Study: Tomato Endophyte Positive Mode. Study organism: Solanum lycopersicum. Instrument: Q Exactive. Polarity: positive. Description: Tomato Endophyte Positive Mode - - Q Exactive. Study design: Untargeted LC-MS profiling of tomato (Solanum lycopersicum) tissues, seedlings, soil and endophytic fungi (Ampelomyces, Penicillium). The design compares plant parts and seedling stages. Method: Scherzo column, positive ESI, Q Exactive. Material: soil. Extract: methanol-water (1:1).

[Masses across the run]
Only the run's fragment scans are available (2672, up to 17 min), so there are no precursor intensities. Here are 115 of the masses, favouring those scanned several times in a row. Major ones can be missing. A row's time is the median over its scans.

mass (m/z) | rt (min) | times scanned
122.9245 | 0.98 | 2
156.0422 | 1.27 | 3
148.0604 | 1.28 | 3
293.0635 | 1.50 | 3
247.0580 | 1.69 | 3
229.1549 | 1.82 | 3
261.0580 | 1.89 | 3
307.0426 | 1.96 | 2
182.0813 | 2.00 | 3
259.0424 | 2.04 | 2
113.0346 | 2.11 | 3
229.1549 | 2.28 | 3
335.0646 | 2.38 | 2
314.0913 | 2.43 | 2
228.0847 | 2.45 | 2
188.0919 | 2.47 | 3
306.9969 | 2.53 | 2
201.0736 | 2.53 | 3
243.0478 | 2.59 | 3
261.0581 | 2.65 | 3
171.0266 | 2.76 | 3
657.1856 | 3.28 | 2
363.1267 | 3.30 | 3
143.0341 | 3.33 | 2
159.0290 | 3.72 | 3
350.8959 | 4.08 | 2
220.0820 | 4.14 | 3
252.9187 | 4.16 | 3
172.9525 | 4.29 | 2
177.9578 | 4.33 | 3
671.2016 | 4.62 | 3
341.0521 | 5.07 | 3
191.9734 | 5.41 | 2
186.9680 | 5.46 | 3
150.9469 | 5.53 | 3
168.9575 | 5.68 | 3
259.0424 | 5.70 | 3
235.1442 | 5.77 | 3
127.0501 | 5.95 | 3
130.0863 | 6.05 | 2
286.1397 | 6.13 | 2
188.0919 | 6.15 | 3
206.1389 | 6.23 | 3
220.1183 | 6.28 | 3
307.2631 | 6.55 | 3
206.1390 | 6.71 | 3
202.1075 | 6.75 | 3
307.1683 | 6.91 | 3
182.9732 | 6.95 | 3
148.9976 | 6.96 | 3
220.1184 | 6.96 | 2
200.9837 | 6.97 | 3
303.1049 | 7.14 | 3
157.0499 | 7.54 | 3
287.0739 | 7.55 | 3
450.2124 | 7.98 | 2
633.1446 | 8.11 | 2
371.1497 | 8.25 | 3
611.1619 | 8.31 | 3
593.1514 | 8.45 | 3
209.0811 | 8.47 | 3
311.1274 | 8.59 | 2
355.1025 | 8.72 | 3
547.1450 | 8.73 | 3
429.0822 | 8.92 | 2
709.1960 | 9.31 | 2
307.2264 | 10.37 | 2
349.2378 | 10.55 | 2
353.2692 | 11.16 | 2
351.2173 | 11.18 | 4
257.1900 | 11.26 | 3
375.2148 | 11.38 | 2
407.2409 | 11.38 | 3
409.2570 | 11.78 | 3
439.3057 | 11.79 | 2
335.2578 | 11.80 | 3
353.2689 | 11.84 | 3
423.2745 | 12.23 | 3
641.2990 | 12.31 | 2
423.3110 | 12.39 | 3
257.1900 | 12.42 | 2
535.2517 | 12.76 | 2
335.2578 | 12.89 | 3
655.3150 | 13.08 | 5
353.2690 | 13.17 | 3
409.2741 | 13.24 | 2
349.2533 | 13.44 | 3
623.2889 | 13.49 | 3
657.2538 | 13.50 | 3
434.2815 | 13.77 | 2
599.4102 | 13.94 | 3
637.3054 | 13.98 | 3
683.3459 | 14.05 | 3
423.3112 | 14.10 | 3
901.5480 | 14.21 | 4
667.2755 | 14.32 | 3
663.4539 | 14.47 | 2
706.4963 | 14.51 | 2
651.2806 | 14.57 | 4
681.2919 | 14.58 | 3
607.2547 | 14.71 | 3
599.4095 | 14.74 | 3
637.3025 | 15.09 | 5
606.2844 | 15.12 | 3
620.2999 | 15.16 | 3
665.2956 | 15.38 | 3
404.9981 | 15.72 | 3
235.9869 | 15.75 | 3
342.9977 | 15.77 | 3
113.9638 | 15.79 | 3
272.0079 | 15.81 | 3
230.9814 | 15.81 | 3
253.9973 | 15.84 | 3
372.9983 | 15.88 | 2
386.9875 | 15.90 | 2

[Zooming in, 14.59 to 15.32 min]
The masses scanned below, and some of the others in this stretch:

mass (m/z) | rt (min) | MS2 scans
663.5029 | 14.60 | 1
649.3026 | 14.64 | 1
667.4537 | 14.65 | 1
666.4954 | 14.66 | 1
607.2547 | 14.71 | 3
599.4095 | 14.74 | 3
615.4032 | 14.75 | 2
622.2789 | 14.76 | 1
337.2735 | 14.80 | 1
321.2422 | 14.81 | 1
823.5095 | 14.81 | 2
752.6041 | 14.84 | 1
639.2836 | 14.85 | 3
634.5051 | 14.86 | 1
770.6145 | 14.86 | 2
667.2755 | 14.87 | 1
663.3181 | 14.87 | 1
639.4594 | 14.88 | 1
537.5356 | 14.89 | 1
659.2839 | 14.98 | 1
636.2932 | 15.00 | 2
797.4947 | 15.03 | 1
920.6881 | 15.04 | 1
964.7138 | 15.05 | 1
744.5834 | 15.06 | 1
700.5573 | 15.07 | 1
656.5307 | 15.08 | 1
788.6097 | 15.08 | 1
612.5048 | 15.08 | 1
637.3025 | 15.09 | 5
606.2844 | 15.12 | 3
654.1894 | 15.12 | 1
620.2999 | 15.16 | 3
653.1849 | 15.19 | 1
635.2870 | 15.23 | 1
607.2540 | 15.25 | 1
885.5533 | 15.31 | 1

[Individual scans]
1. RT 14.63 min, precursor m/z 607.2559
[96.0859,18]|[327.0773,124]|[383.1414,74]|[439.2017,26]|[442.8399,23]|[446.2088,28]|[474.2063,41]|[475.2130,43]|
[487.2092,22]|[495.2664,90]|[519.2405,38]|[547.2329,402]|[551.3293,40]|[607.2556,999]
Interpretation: C35H35N4O6+; most likely C35H34N4O6 as [M+H]+. No structure assigned. (p = 0.86). Likely class: Tetrapyrroles and derivatives.
Peak formulas, by exact mass: 327.0773 C20H11N2O3+ | 383.1414 C24H19N2O3+ | 439.2017 C28H27N2O3+ (C7H8N2O3 lost) | 446.2088 C26H28N3O4+ (C9H7NO2 lost) | 474.2063 C32H28NO3+ (C3H7N3O3 lost) | 475.2130 C30H27N4O2+ (C5H8O4 lost) | 495.2664 C32H35N2O3+ (C3N2O3 lost) | 519.2405 C32H31N4O3+ (C3H4O3 lost) | 547.2329 C33H31N4O4+ (C2H4O2 lost) | 607.2556 C35H35N4O6+ precursor
Structure candidates for C35H34N4O6 [M+H]+, most likely first: C=Cc1c(C)c2cc3nc(cc4[nH]c(cc5nc(cc1[nH]2)C(C)=C5CCC(=O)O)c(C)c4C=CC(=O)O)C(CCC(=O)O)=C3C 0.45 | not listed 0.55

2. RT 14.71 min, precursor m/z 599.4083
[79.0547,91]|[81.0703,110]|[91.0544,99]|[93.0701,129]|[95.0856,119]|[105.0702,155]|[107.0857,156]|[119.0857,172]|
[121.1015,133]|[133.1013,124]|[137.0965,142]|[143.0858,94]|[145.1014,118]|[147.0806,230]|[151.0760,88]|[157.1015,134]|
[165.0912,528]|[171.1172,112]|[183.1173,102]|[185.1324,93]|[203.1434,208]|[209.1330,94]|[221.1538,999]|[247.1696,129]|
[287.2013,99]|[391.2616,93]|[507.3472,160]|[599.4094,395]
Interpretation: Tentative composition C40H55O4+. (p = 0.81).
Peak formulas, by exact mass: 79.0547 C6H7+ | 81.0703 C6H9+ | 91.0544 C7H7+ | 93.0701 C7H9+ | 95.0856 C7H11+ | 105.0702 C8H9+ | 107.0857 C8H11+ | 119.0857 C9H11+ | 121.1015 C9H13+ | 133.1013 C10H13+ | 137.0965 C9H13O+ | 143.0858 C11H11+ | 145.1014 C11H13+ | 147.0806 C10H11O+ | 151.0760 C9H11O2+ | 157.1015 C12H13+ | 165.0912 C10H13O2+ | 171.1172 C13H15+ | 183.1173 C14H15+ | 185.1324 C14H17+ | 203.1434 C14H19O+ | 209.1330 C16H17+ | 221.1538 C14H21O2+ | 247.1696 C16H23O2+ | 287.2013 C19H27O2+ | 507.3472 C33H47O4+ (C7H8 lost) | 599.4094 C40H55O4+ precursor

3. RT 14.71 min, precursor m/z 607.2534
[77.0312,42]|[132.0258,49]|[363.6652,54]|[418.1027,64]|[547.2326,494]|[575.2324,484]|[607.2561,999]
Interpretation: C35H35N4O6+; most likely C35H34N4O6 as [M+H]+. No structure assigned. This scan alone may not settle the call. (p = 0.78).
Peak formulas, by exact mass: 418.1027 C22H16N3O6+ (C13H19N lost) | 547.2326 C33H31N4O4+ (C2H4O2 lost) | 575.2324 C34H31N4O5+ (CH4O lost) | 607.2561 C35H35N4O6+ precursor

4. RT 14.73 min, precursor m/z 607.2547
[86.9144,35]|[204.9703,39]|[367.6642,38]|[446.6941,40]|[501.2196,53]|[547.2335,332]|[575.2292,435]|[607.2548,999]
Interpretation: C35H35N4O6+; most likely C35H34N4O6 as [M+H]+. No structure assigned. (p = 0.82). Likely class: Tetrapyrroles and derivatives. This scan alone may not settle the call.
Peak formulas, by exact mass: 501.2196 C33H29N2O3+ (C2H6N2O3 lost) | 547.2335 C33H31N4O4+ (C2H4O2 lost) | 575.2292 C34H31N4O5+ (CH4O lost) | 607.2548 C35H35N4O6+ precursor

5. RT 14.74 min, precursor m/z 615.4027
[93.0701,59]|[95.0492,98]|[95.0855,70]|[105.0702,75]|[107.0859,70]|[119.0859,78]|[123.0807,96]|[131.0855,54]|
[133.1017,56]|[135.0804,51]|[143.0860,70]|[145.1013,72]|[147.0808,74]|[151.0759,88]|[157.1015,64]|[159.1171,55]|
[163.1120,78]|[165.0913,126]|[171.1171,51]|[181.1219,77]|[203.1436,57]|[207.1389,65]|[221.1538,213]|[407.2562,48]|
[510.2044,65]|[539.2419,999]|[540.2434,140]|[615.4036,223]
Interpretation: Low-mass fragments fit 171.1171 C13H15+, 163.1120 C11H15O+, 159.1171 C12H15+, 157.1015 C12H13+, 145.1013 C11H13+, 143.0860 C11H11+, 133.1017 C10H13+, 131.0855 C10H11+, 123.0807 C8H11O+, 119.0859 C9H11+, 107.0859 C8H11+, 105.0702 C8H9+, 95.0855 C7H11+, 95.0492 C6H7O+, 93.0701 C7H9+. No confident formula. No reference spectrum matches.

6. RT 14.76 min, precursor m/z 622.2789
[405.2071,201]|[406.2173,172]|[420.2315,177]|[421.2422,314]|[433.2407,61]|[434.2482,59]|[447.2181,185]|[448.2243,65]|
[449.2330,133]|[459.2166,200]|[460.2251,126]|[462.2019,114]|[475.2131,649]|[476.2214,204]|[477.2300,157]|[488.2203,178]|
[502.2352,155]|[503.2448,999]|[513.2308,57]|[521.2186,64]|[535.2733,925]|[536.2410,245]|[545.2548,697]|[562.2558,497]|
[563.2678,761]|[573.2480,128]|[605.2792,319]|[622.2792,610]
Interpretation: Neutral losses: C6H10O4 to 476.2214, C6H10O5 to 460.2251. No confident formula. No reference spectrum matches.

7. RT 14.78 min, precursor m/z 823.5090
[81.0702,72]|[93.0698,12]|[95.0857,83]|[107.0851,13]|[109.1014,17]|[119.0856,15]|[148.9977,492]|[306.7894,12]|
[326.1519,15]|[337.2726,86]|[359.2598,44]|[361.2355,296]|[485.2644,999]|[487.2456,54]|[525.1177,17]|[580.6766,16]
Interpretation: Low-mass fragments fit 95.0857 C7H11+, 81.0702 C6H9+. No confident formula. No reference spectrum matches.

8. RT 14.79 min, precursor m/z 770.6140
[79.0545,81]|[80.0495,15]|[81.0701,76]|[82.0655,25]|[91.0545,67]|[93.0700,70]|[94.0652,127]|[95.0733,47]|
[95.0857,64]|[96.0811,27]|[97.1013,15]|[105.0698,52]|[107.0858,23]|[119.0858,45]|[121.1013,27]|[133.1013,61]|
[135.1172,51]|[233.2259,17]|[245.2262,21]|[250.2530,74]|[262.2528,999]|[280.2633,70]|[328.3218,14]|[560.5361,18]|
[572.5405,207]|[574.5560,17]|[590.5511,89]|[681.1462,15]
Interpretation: Lipid HexCer 38:2;O3 (C44H83NO9, [M+H]+); chains and positions are not fixed. (p = 0.93).
Peak formulas, by exact mass: 79.0545 C6H7+ | 81.0701 C6H9+ | 91.0545 C7H7+ | 93.0700 C7H9+ | 94.0652 C6H8N+ | 95.0857 C7H11+ | 105.0698 C8H9+ | 119.0858 C9H11+ | 133.1013 C10H13+ | 135.1172 C10H15+ | 250.2530 C17H32N+ | 262.2528 C18H32N+ | 280.2633 C18H34NO+ | 572.5405 C38H70NO2+ (C6H14O7 lost) | 590.5511 C38H72NO3+ (C6H12O6 lost)

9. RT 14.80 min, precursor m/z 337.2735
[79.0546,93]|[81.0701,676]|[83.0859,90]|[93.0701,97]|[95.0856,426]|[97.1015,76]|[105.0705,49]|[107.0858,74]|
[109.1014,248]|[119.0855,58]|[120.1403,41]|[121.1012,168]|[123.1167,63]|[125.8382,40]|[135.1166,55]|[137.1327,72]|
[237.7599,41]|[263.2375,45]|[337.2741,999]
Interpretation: Ion formula C21H37O3+; adduct and structure open. (p = 1.00).
Peak formulas, by exact mass: 79.0546 C6H7+ | 81.0701 C6H9+ | 83.0859 C6H11+ | 93.0701 C7H9+ | 95.0856 C7H11+ | 97.1015 C7H13+ | 105.0705 C8H9+ | 107.0858 C8H11+ | 109.1014 C8H13+ | 119.0855 C9H11+ | 121.1012 C9H13+ | 123.1167 C9H15+ | 135.1166 C10H15+ | 137.1327 C10H17+ | 263.2375 C18H31O+ (C3H6O2 lost) | 337.2741 C21H37O3+ precursor

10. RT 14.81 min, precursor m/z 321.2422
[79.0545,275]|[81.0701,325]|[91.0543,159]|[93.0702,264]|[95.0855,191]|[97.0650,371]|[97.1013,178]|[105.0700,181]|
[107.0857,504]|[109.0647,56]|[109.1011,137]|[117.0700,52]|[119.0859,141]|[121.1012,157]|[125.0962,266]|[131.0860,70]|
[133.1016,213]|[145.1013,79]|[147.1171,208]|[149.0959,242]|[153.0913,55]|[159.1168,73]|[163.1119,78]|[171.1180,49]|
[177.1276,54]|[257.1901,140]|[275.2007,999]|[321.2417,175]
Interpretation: Tentatively the lipid FA 18:4;O ethyl ester (C20H32O3, [M+H]+). (p = 0.69).
Peak formulas, by exact mass: 79.0545 C6H7+ | 81.0701 C6H9+ | 91.0543 C7H7+ | 93.0702 C7H9+ | 95.0855 C7H11+ | 97.0650 C6H9O+ | 97.1013 C7H13+ | 105.0700 C8H9+ | 107.0857 C8H11+ | 109.0647 C7H9O+ | 109.1011 C8H13+ | 117.0700 C9H9+ | 119.0859 C9H11+ | 121.1012 C9H13+ | 125.0962 C8H13O+ (C12H20O2 lost) | 131.0860 C10H11+ (C10H22O3 lost) | 133.1016 C10H13+ (C10H20O3 lost) | 145.1013 C11H13+ (C9H20O3 lost) | 147.1171 C11H15+ (C9H18O3 lost) | 149.0959 C10H13O+ (C10H20O2 lost) | 153.0913 C9H13O2+ (C11H20O lost) | 159.1168 C12H15+ (C8H18O3 lost) | 163.1119 C11H15O+ (C9H18O2 lost) | 171.1180 C13H15+ | 177.1276 C12H17O+ (C8H16O2 lost) | 257.1901 C18H25O+ | 275.2007 C18H27O2+ (C2H6O lost) | 321.2417 C20H33O3+ precursor

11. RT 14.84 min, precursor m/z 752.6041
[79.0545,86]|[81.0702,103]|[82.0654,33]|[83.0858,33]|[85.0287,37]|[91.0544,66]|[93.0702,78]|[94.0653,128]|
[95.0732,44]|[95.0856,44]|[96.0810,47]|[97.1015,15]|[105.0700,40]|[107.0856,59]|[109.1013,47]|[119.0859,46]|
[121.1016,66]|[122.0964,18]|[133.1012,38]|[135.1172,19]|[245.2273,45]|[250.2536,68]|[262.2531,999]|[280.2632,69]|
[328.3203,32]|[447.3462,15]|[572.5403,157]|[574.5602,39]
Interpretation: Elutes with scan 8, and the two masses fit one molecule, C44H83NO9, as [M+H]+ there and [M+H-H2O]+ here. The ion is then C44H82NO8+.
Peak formulas, by exact mass: 79.0545 C6H7+ | 81.0702 C6H9+ | 91.0544 C7H7+ | 93.0702 C7H9+ | 94.0653 C6H8N+ | 95.0856 C7H11+ | 96.0810 C6H10N+ | 105.0700 C8H9+ | 107.0856 C8H11+ | 109.1013 C8H13+ | 119.0859 C9H11+ | 121.1016 C9H13+ | 245.2273 C18H29+ | 250.2536 C17H32N+ | 262.2531 C18H32N+ | 280.2632 C18H34NO+ | 572.5403 C38H70NO2+ (C6H12O6 lost)

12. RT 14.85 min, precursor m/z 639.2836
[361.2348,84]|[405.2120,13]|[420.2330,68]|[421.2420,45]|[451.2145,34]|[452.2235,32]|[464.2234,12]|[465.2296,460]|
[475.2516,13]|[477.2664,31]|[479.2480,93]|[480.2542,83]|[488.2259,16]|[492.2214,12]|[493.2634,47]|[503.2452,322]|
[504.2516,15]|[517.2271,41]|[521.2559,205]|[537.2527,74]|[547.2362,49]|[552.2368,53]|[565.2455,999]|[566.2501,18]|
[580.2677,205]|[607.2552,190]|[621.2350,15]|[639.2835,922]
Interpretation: Tentative composition C36H39N4O7+. (p = 0.61).
Peak formulas, by exact mass: 420.2330 C30H30NO+ | 479.2480 C35H31N2+ | 480.2542 C32H34NO3+ (C4H5N3O4 lost) | 537.2527 C32H33N4O4+ (C4H6O3 lost) | 547.2362 C33H31N4O4+ (C3H8O3 lost) | 552.2368 C34H34NO6+ (C2H5N3O lost) | 565.2455 C33H33N4O5+ (C3H6O2 lost) | 607.2552 C35H35N4O6+ (CH4O lost) | 639.2835 C36H39N4O7+ precursor

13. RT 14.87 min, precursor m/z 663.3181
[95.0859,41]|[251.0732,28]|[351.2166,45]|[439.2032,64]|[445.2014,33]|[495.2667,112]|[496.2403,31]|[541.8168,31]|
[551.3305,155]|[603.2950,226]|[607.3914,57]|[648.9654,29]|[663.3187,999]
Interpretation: Tentative composition C39H43N4O6+. (p = 0.60).
Peak formulas, by exact mass: 95.0859 C7H11+ | 351.2166 C20H31O5+ | 439.2032 C28H27N2O3+ | 603.2950 C37H39N4O4+ (C2H4O2 lost) | 663.3187 C39H43N4O6+ precursor

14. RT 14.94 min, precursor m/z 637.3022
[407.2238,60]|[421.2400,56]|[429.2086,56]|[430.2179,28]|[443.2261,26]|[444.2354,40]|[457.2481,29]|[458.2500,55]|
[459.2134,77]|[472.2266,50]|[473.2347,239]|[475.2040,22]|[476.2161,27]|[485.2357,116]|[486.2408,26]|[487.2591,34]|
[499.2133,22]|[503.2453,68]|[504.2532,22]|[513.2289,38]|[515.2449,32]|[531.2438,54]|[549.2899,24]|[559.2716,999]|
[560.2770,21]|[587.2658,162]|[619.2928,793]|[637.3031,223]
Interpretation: C37H41N4O6+; most likely C37H40N4O6 as [M+H]+. No structure assigned. (p = 0.96). Likely class: Tetrapyrroles and derivatives.
Peak formulas, by exact mass: 458.2500 C33H32NO+ (C4H9N3O5 lost) | 472.2266 C33H30NO2+ (C4H11N3O4 lost) | 559.2716 C35H35N4O3+ (C2H6O3 lost) | 587.2658 C36H35N4O4+ | 619.2928 C37H39N4O5+ (H2O lost) | 637.3031 C37H41N4O6+ precursor

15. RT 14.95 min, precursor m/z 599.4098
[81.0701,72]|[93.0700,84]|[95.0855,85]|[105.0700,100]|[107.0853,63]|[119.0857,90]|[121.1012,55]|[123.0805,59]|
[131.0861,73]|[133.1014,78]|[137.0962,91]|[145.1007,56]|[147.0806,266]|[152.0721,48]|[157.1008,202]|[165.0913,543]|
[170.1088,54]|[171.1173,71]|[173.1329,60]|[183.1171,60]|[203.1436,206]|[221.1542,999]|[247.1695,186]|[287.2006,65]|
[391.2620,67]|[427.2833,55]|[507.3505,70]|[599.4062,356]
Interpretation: Tentative composition C40H55O4+. (p = 0.81).
Peak formulas, by exact mass: 81.0701 C6H9+ | 93.0700 C7H9+ | 95.0855 C7H11+ | 105.0700 C8H9+ | 107.0853 C8H11+ | 119.0857 C9H11+ | 121.1012 C9H13+ | 123.0805 C8H11O+ | 131.0861 C10H11+ | 133.1014 C10H13+ | 137.0962 C9H13O+ | 145.1007 C11H13+ | 147.0806 C10H11O+ | 157.1008 C12H13+ | 165.0913 C10H13O2+ | 171.1173 C13H15+ | 173.1329 C13H17+ | 183.1171 C14H15+ | 203.1436 C14H19O+ | 221.1542 C14H21O2+ | 247.1695 C16H23O2+ | 287.2006 C19H27O2+ | 391.2620 C27H35O2+ | 427.2833 C27H39O4+ (C13H16 lost) | 599.4062 C40H55O4+ precursor

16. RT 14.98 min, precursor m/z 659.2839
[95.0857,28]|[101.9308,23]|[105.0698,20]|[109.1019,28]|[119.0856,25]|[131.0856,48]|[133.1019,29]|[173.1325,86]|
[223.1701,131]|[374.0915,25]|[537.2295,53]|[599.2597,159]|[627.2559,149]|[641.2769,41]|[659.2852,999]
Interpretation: Tentative composition C37H40N4NaO6+. This ion alone may not settle the call. (p = 0.76).
Peak formulas, by exact mass: 95.0857 C7H11+ | 105.0698 C8H9+ | 109.1019 C8H13+ | 119.0856 C9H11+ | 131.0856 C10H11+ | 133.1019 C10H13+ | 173.1325 C13H17+ | 223.1701 C14H23O2+ | 627.2559 C36H36N4NaO5+ (CH4O lost) | 641.2769 C37H38N4NaO5+ (H2O lost) | 659.2852 C37H40N4NaO6+ precursor

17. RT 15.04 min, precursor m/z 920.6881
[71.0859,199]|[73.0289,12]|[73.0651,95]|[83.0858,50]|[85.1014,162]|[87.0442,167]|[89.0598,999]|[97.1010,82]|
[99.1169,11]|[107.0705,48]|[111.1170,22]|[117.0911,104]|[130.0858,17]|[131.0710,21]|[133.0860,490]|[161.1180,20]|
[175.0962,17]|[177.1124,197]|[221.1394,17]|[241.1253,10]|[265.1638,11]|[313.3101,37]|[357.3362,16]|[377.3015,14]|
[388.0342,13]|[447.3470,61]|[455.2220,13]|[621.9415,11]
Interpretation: Tentatively CCCCCCCCCCCCCCCCOCCOCCOCCOCCOCCOCCOCCOCCOCCOCCOCCOCCOCCOCCOCCO or a related isomer (C46H94O16, [M+NH4]+). (p = 0.51). Likely class: Organooxygen compounds.
Peak formulas, by exact mass: 71.0859 C5H11+ | 73.0651 C4H9O+ | 83.0858 C6H11+ | 85.1014 C6H13+ | 87.0442 C4H7O2+ | 89.0598 C4H9O2+ | 97.1010 C7H13+ | 107.0705 C4H11O3+ | 117.0911 C6H13O2+ | 133.0860 C6H13O3+ | 177.1124 C8H17O4+ | 447.3470 C28H47O4+
Structure candidates for C46H94O16 [M+NH4]+, most likely first: CCCCCCCCCCCCCCCCOCCOCCOCCOCCOCCOCCOCCOCCOCCOCCOCCOCCOCCOCCOCCO 0.37 | not listed 0.63

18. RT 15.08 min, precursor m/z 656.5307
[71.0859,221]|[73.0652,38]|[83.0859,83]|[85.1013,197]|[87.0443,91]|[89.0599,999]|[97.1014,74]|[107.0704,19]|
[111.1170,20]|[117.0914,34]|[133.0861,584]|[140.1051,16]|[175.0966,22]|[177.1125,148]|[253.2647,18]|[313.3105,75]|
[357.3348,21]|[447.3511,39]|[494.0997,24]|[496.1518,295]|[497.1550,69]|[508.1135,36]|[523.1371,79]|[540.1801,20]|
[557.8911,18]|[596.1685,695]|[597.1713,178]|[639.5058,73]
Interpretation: Tentatively CCCCCCCCCCCCCCCCOCCOCCOCCOCCOCCOCCOCCOCCOCCO or a related isomer (C34H70O10, [M+NH4]+). (p = 0.52). Likely class: Organooxygen compounds.
Peak formulas, by exact mass: 71.0859 C5H11+ | 83.0859 C6H11+ | 85.1013 C6H13+ | 87.0443 C4H7O2+ | 97.1014 C7H13+ | 313.3105 C20H41O2+ | 639.5058 C34H71O10+ (NH3 lost)
Structure candidates for C34H70O10 [M+NH4]+, most likely first: CCCCCCCCCCCCCCCCOCCOCCOCCOCCOCCOCCOCCOCCOCCO 0.40 | not listed 0.60

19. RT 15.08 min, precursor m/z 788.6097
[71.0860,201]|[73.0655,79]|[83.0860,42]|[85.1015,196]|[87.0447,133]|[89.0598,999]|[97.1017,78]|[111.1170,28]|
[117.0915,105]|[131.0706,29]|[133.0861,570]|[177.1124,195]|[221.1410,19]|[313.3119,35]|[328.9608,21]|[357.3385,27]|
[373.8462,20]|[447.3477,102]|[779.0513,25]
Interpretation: Tentatively CCCCCCCCCCCCCCCCOCCOCCOCCOCCOCCOCCOCCOCCOCCOCCOCCOCCO or a related isomer (C40H82O13, [M+NH4]+). (p = 0.52). Likely class: Organooxygen compounds.
Peak formulas, by exact mass: 71.0860 C5H11+ | 73.0655 C4H9O+ | 83.0860 C6H11+ | 85.1015 C6H13+ | 87.0447 C4H7O2+ | 89.0598 C4H9O2+ | 97.1017 C7H13+ | 117.0915 C6H13O2+ | 133.0861 C6H13O3+ | 177.1124 C8H17O4+
Structure candidates for C40H82O13 [M+NH4]+, most likely first: CCCCCCCCCCCCCCCCOCCOCCOCCOCCOCCOCCOCCOCCOCCOCCOCCOCCO 0.38 | CCCCCCCCC(CCCCCC)COCCOCCOCCOCCOCCOCCOCCOCCOCCOCCOCCOCCO 0.05 | CCCCCCCCCCCCC(CC)COCCOCCOCCOCCOCCOCCOCCOCCOCCOCCOCCOCCO 0.04 | not listed 0.53

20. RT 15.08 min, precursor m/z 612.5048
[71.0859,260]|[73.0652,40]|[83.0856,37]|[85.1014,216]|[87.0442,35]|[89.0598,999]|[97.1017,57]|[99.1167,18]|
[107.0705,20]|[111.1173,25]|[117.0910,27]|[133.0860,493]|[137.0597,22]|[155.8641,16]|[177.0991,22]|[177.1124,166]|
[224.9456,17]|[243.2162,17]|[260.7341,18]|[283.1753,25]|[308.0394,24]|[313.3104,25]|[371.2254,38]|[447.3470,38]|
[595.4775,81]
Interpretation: Tentatively CCCCCCCCCCCCCCCCOCCOCCOCCOCCOCCOCCOCCOCCO or a related isomer (C32H66O9, [M+NH4]+). (p = 0.53).
Peak formulas, by exact mass: 71.0859 C5H11+ | 73.0652 C4H9O+ | 85.1014 C6H13+ | 97.1017 C7H13+ | 595.4775 C32H67O9+ (NH3 lost)

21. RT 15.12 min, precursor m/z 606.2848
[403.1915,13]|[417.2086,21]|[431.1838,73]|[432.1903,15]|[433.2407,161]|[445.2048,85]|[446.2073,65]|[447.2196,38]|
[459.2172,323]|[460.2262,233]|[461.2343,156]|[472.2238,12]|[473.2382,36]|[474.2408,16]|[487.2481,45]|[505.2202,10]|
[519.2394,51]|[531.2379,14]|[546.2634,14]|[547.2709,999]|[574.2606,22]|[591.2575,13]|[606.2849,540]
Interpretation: Neutral losses: C6H10O4 to 460.2262. Tentative formulas, best first: C30H44N3O8S+, score 0.10. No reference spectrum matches.

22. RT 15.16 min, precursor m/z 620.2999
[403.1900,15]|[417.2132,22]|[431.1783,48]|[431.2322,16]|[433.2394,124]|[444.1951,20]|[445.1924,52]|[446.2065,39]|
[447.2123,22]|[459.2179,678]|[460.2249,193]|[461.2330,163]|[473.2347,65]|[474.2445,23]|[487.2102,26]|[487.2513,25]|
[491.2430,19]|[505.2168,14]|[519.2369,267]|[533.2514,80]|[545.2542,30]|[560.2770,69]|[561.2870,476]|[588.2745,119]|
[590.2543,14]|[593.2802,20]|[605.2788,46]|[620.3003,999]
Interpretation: Neutral losses: CH4O to 588.2745, C2H4O2 to 560.2770. No confident formula. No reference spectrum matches.

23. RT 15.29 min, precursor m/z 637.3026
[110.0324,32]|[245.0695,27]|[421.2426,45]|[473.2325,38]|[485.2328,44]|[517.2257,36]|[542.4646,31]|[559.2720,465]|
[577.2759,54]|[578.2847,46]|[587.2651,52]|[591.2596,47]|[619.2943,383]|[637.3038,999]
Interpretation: C37H41N4O6+; most likely C37H40N4O6 as [M+H]+. No structure assigned. (p = 0.70). Likely class: Tetrapyrroles and derivatives.
Peak formulas, by exact mass: 559.2720 C35H35N4O3+ (C2H6O3 lost) | 587.2651 C36H35N4O4+ | 591.2596 C35H35N4O5+ (C2H6O lost) | 619.2943 C37H39N4O5+ (H2O lost) | 637.3038 C37H41N4O6+ precursor

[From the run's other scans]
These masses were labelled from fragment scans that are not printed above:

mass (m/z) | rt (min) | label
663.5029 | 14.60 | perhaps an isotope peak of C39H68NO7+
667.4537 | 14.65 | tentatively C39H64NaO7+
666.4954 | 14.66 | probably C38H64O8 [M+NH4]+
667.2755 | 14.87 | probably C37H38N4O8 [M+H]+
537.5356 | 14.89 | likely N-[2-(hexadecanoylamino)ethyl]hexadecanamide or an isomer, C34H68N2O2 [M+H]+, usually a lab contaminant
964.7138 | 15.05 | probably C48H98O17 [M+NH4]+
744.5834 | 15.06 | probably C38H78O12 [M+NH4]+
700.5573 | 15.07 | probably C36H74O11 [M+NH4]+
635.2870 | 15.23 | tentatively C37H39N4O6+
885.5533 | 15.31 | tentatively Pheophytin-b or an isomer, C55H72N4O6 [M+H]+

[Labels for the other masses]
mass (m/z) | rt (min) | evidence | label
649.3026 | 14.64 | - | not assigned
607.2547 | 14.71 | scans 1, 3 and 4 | probably C35H34N4O6 [M+H]+
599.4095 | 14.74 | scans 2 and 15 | tentatively C40H55O4+
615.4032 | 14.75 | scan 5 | not assigned
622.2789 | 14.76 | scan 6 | not assigned
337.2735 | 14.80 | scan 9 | C21H37O3+
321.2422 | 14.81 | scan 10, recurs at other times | tentatively FA 18:4;O ethyl ester, C20H32O3 [M+H]+ (perhaps background, or a peak's tail)
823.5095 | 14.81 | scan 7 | not assigned
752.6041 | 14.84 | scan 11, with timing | probably [M+H-H2O]+ of the molecule that gives 770.6145 (HexCer 38:2;O3)
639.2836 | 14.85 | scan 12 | tentatively C36H39N4O7+
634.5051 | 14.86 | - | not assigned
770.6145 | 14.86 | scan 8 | HexCer 38:2;O3, C44H83NO9 [M+H]+
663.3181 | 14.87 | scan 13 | tentatively C39H43N4O6+
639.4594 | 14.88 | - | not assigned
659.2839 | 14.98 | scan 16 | tentatively C37H40N4NaO6+
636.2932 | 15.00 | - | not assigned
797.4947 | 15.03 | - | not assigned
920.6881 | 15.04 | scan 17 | tentatively CCCCCCCCCCCCCCCCOCCOCCOCCOCCOCCOCCOCCOCCOCCOCCOCCOCCOCCOCCOCCO or an isomer, C46H94O16 [M+NH4]+, usually a lab contaminant
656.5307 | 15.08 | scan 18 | tentatively CCCCCCCCCCCCCCCCOCCOCCOCCOCCOCCOCCOCCOCCOCCO or an isomer, C34H70O10 [M+NH4]+, usually a lab contaminant
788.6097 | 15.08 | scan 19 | tentatively CCCCCCCCCCCCCCCCOCCOCCOCCOCCOCCOCCOCCOCCOCCOCCOCCOCCO or an isomer, C40H82O13 [M+NH4]+, usually a lab contaminant
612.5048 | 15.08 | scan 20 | tentatively CCCCCCCCCCCCCCCCOCCOCCOCCOCCOCCOCCOCCOCCO or an isomer, C32H66O9 [M+NH4]+, usually a lab contaminant
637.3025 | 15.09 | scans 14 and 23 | probably C37H40N4O6 [M+H]+
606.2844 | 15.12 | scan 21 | not assigned
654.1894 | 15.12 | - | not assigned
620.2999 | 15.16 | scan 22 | not assigned
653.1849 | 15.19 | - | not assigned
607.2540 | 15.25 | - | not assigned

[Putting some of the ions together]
- At 14.86 min, 2 masses probably come from one molecule, HexCer 38:2;O3 (C44H83NO9): 770.6145 [M+H]+ and 752.6041 [M+H-H2O]+.